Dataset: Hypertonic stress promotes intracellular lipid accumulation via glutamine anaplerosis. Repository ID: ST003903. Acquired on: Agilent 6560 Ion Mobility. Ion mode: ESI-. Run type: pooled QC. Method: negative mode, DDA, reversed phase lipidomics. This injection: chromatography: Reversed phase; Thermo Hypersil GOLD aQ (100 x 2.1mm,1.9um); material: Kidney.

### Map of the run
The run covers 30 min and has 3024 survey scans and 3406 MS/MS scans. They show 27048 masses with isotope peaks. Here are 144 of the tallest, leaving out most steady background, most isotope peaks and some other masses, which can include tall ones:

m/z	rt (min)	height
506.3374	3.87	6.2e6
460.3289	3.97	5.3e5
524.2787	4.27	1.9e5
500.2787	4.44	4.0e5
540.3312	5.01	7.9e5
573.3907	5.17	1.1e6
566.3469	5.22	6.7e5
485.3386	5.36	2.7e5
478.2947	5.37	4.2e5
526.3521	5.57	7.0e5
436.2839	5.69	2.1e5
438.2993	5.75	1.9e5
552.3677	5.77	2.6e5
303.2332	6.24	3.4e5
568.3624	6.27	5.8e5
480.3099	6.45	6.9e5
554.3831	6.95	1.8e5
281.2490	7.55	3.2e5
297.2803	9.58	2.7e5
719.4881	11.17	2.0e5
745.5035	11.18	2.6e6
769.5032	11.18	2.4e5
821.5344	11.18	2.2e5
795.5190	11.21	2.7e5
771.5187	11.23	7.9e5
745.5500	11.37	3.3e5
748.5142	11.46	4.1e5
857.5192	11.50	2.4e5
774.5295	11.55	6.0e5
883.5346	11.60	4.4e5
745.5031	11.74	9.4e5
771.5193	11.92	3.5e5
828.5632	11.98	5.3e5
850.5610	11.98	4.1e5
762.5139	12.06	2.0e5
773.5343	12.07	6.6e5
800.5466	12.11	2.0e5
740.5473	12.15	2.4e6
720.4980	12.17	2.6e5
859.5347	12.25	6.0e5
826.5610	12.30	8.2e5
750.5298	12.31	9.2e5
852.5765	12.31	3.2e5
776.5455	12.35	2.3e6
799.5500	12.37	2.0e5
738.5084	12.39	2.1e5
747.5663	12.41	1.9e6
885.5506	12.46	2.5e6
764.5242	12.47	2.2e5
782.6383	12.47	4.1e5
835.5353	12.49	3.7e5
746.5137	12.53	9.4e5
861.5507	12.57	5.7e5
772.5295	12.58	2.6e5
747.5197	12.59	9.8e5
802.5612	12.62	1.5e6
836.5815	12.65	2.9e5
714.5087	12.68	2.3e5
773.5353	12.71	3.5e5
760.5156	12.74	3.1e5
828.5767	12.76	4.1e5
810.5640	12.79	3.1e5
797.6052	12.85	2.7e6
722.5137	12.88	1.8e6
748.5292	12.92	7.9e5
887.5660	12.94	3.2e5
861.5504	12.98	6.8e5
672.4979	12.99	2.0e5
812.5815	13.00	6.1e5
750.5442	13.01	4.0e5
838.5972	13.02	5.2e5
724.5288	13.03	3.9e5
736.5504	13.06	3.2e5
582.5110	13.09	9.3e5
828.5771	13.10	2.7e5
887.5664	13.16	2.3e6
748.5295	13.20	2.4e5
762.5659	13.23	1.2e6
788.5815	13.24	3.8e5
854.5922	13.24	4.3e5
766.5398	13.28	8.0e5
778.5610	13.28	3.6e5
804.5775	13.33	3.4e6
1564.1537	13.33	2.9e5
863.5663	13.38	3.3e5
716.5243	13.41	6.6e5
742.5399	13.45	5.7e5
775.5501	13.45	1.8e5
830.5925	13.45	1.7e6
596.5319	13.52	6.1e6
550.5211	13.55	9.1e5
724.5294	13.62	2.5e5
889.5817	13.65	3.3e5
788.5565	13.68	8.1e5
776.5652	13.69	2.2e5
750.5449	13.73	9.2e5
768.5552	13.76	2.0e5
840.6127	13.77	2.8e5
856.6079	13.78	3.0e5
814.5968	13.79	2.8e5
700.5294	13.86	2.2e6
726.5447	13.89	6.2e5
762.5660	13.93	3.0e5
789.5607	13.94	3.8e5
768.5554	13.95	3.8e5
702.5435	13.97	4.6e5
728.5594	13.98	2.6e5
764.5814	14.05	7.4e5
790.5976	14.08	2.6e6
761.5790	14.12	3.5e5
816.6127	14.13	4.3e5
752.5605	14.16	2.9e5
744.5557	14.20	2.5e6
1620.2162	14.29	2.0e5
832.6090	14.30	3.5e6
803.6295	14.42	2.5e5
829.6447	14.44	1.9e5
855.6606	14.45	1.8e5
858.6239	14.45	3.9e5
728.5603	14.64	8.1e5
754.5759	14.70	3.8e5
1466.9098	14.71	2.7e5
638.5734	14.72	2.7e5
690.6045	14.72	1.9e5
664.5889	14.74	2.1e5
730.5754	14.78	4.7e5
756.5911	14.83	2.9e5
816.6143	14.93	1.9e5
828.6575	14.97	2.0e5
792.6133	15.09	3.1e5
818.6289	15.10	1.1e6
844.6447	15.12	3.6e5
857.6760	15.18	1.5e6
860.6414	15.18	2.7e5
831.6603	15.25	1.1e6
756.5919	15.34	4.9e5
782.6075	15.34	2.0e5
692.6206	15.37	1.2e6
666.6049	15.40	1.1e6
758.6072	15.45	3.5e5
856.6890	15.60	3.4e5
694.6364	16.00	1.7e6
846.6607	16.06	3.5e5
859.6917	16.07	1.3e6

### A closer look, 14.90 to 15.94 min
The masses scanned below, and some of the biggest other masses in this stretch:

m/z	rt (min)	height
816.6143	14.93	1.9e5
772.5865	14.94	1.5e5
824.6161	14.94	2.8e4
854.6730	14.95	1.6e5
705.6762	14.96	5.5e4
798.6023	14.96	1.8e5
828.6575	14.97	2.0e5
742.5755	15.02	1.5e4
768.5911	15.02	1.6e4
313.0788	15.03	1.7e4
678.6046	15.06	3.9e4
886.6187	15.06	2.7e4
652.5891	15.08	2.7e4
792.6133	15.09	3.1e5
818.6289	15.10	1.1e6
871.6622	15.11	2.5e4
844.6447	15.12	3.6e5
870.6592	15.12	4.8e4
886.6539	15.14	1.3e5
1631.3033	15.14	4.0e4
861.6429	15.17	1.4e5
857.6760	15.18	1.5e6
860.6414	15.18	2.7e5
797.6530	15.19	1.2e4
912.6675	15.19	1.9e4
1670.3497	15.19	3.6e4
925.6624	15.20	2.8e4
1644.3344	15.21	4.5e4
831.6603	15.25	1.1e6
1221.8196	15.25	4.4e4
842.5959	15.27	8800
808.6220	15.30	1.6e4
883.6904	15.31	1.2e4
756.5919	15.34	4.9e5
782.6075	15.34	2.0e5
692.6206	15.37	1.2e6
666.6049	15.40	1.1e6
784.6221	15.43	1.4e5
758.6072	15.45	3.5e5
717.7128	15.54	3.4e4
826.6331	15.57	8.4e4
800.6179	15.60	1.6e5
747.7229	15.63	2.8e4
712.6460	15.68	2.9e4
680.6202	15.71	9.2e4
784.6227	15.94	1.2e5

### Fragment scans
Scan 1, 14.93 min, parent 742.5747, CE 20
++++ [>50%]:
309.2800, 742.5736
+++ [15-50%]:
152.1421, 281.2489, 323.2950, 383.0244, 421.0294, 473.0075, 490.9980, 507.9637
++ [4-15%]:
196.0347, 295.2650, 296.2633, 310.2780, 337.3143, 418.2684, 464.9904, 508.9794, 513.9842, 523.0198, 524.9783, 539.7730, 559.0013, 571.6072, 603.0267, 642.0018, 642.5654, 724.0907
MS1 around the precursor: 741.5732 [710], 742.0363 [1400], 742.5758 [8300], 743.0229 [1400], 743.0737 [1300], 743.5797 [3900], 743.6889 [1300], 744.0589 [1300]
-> Tentative composition C42H81NO7P-.

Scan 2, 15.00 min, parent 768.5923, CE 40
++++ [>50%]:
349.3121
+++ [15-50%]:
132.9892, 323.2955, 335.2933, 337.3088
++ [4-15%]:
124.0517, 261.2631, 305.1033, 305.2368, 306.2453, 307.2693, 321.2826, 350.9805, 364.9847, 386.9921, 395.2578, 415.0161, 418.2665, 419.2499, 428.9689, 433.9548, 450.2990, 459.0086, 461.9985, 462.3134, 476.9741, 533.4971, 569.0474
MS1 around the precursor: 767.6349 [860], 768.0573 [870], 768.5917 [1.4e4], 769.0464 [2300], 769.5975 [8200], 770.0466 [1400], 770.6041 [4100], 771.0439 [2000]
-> Tentative composition C44H83NO7P-.

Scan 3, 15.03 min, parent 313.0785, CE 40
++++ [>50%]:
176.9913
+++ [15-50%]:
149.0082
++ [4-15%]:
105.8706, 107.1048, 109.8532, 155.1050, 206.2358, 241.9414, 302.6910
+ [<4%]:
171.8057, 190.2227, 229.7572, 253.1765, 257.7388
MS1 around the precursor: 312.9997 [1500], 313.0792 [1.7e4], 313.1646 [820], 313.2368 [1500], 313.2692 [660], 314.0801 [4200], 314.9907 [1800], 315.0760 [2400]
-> Candidate ion formulas, none certain: C11H13N4O7- 0.19.

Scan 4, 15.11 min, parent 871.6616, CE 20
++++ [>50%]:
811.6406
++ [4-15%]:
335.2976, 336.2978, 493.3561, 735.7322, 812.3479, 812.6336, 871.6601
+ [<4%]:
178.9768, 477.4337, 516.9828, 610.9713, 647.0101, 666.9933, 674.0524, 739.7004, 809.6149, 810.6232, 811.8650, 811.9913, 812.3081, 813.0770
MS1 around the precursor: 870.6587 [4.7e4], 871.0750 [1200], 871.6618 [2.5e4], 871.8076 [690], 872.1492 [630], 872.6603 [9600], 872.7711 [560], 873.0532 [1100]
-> Probably PC O-40:3, C48H92NO7P, as [M+HCOO]-. What was isolated is the M+1 isotope of that ion. Estimated probability 0.85.

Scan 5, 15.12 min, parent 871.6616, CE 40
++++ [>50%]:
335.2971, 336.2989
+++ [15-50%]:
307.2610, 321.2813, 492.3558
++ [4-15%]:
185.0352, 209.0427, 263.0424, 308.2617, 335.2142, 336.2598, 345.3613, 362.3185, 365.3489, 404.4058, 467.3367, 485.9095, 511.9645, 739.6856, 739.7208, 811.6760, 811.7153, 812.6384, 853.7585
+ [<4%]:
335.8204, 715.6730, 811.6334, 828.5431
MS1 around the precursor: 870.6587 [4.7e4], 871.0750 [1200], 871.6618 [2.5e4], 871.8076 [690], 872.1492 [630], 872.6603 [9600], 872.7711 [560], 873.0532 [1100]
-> The ion is C49H93NO9P-. What was isolated is the M+1 isotope of that ion.

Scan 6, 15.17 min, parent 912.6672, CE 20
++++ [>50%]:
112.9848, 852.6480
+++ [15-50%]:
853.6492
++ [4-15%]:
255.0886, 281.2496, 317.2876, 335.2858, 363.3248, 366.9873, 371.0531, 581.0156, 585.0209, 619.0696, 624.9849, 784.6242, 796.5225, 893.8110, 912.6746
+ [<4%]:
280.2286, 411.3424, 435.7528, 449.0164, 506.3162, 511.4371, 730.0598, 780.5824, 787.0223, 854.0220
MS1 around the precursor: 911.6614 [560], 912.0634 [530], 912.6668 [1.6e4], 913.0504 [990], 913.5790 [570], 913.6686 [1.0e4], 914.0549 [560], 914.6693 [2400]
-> Tentatively the lipid PC 42:3 (C50H94NO8P, [M+HCOO]-). A better scan would help confirm this. Estimated probability 0.66.
Peak formulas, by exact mass: m/z 363.3248 C24H43O2- | m/z 371.0531 C15H16O9P- | m/z 852.6480 C49H91NO8P- loss of C2H4O2 | m/z 912.6746 precursor

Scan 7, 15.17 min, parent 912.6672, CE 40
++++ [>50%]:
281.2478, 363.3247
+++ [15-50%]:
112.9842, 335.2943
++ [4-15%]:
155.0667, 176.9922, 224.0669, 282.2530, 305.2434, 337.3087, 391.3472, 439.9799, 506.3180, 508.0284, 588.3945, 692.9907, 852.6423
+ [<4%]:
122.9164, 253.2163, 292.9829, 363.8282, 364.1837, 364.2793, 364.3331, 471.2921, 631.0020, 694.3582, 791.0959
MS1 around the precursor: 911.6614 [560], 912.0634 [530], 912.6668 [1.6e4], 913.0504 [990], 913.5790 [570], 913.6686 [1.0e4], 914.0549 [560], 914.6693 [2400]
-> [M+HCOO]- of PC 18:1_24:2, C50H94NO8P (rule-based lipid annotation).
Peak formulas, by exact mass: m/z 281.2478 C18H33O2- | m/z 335.2943 C22H39O2- | m/z 363.3247 C24H43O2-

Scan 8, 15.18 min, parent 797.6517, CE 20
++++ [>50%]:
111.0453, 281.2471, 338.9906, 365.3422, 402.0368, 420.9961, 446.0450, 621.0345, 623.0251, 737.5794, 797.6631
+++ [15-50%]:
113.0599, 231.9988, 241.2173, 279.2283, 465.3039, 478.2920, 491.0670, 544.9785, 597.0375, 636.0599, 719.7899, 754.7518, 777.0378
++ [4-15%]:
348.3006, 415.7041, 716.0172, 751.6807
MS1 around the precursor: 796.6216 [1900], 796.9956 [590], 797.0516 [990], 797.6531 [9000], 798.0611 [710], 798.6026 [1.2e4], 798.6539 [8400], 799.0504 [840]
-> Tentative composition C46H90N2O6P-. Another ion of the same compound would help confirm this.

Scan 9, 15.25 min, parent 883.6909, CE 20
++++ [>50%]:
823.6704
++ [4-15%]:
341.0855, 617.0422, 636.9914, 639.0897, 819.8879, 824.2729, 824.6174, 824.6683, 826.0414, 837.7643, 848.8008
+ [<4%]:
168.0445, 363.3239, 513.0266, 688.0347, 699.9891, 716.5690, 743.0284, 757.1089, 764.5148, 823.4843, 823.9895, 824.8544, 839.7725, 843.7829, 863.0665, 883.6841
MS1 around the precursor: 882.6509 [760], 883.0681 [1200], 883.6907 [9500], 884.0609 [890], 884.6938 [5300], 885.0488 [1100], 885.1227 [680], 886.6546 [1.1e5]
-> Tentative composition C50H96N2O8P-.

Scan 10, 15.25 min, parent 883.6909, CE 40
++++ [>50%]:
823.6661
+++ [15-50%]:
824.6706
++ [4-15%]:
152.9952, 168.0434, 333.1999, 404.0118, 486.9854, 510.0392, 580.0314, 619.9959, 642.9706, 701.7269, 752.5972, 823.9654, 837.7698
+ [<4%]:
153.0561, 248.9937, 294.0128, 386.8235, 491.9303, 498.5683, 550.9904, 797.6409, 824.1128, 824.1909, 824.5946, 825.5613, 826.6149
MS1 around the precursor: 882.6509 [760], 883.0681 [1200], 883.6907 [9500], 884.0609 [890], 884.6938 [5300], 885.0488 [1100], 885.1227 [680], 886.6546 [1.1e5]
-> SM 44:3;O2, C49H95N2O6P, [M+HCOO]-; sphingomyelin by its class-specific fragments. Sum composition; the individual chains are not resolved.
Peak formulas, by exact mass: m/z 152.9952 C3H6O5P- | m/z 168.0434 C4H11NO4P- | m/z 701.7269 C47H93N2O- loss of C3H3O7P | m/z 823.6661 C48H92N2O6P- loss of C2H4O2

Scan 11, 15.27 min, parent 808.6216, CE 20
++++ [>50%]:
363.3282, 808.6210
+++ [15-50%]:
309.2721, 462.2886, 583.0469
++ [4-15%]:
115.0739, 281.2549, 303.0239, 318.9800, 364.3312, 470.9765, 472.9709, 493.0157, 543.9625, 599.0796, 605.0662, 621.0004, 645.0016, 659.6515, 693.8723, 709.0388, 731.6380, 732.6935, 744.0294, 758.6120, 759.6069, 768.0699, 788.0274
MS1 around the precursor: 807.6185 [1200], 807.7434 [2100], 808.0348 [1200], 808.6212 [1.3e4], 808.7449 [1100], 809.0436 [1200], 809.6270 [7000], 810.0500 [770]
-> Tentative composition C47H87NO7P-.

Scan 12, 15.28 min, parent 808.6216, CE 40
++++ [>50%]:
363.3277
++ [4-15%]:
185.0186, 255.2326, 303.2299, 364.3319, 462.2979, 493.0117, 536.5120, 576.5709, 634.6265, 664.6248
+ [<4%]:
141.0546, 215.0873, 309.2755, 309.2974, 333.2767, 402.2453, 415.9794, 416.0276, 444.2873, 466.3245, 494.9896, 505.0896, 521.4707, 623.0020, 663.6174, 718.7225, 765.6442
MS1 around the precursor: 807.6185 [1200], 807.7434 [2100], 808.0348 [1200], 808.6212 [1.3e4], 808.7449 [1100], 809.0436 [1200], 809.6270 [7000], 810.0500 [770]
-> Tentative composition C47H87NO7P-.

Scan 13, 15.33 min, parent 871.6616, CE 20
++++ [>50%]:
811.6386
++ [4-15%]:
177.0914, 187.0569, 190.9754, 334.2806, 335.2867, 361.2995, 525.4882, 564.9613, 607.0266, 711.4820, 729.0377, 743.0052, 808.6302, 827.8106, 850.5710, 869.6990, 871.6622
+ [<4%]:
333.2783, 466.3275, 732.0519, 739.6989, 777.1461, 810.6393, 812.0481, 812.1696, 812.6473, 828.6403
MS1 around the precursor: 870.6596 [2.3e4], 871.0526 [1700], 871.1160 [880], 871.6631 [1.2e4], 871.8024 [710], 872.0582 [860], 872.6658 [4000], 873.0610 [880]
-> Tentative composition C49H93NO9P-. What was isolated is the M+1 isotope of that ion.

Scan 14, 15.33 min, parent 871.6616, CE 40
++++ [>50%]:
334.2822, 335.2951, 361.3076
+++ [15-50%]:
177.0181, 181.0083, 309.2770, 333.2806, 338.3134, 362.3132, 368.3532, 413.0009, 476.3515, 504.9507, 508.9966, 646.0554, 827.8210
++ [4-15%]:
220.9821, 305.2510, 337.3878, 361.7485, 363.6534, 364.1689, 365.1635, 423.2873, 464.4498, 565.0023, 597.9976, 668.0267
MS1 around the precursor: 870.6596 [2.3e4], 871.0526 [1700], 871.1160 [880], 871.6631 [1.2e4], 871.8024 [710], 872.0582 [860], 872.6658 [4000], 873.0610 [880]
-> Tentative composition C49H93NO9P-. What was isolated is the M+1 isotope of that ion.

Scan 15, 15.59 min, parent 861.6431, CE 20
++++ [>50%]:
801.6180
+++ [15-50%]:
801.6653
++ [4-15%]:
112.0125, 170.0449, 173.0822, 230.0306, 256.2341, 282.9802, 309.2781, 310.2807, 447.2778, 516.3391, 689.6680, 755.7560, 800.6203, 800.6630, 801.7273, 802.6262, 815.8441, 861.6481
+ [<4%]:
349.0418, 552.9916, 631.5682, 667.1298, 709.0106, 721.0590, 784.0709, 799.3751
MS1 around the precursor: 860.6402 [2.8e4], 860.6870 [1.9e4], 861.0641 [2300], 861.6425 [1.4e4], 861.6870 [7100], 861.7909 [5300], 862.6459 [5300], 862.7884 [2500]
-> Tentative composition C47H91NO10P-. What was isolated is the M+1 isotope of that ion. The spectrum may be mixed.

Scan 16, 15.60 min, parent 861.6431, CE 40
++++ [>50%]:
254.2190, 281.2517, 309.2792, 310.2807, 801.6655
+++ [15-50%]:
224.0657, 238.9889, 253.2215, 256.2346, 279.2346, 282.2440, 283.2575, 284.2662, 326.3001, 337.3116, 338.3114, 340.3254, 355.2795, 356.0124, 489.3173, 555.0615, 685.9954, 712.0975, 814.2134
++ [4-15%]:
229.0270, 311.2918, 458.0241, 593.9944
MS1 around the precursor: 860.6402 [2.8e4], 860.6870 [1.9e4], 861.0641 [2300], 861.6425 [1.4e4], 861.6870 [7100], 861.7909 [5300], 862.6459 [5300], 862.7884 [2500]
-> Tentative composition C47H91NO10P-. What was isolated is the M+1 isotope of that ion. The spectrum may be mixed.

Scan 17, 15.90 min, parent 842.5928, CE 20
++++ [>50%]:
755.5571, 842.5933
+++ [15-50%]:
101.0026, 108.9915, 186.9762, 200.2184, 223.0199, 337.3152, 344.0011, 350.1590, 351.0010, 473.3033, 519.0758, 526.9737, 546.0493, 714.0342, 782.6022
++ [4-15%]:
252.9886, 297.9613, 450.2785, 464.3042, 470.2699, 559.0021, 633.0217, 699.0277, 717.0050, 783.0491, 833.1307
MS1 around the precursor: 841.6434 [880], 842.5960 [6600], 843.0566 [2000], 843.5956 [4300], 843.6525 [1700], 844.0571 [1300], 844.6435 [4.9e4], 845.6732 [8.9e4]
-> Tentative composition C46H85NO10P-.

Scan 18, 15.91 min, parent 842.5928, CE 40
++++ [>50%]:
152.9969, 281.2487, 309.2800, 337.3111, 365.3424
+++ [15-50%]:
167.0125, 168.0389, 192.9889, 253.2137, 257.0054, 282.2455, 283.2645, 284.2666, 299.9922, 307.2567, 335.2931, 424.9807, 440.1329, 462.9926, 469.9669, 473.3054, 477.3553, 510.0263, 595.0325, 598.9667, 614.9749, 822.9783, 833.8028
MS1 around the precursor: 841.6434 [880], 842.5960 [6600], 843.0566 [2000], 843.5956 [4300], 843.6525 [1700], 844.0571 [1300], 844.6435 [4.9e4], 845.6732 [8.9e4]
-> Tentative composition C46H85NO10P-. A better scan would help confirm this.

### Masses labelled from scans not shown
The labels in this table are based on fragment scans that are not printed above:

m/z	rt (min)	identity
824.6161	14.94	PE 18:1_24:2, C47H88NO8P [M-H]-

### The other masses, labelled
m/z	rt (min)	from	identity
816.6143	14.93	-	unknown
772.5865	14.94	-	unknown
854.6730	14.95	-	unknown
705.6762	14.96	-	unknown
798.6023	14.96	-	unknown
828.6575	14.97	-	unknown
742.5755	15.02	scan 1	tentatively C42H81NO7P-
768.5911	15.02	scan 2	tentatively C44H83NO7P-
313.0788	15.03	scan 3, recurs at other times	unknown (perhaps background, or a peak's tail)
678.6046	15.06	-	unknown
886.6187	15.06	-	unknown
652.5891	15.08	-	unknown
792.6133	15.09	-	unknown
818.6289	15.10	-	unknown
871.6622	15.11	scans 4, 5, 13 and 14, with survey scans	probably an isotope peak of 870.6592
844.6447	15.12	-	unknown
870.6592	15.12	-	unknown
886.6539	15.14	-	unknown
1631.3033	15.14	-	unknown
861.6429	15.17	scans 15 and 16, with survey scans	probably an isotope peak of 860.6414
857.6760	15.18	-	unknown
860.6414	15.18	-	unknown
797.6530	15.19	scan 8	tentatively C46H90N2O6P-
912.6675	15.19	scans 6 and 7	PC 18:1_24:2, C50H94NO8P [M+HCOO]-
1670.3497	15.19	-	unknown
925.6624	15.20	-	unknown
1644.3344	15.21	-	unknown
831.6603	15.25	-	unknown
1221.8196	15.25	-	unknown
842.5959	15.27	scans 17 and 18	tentatively C46H85NO10P-
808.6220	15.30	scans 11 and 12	tentatively C47H87NO7P-
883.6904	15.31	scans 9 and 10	SM 44:3;O2, C49H95N2O6P [M+HCOO]-
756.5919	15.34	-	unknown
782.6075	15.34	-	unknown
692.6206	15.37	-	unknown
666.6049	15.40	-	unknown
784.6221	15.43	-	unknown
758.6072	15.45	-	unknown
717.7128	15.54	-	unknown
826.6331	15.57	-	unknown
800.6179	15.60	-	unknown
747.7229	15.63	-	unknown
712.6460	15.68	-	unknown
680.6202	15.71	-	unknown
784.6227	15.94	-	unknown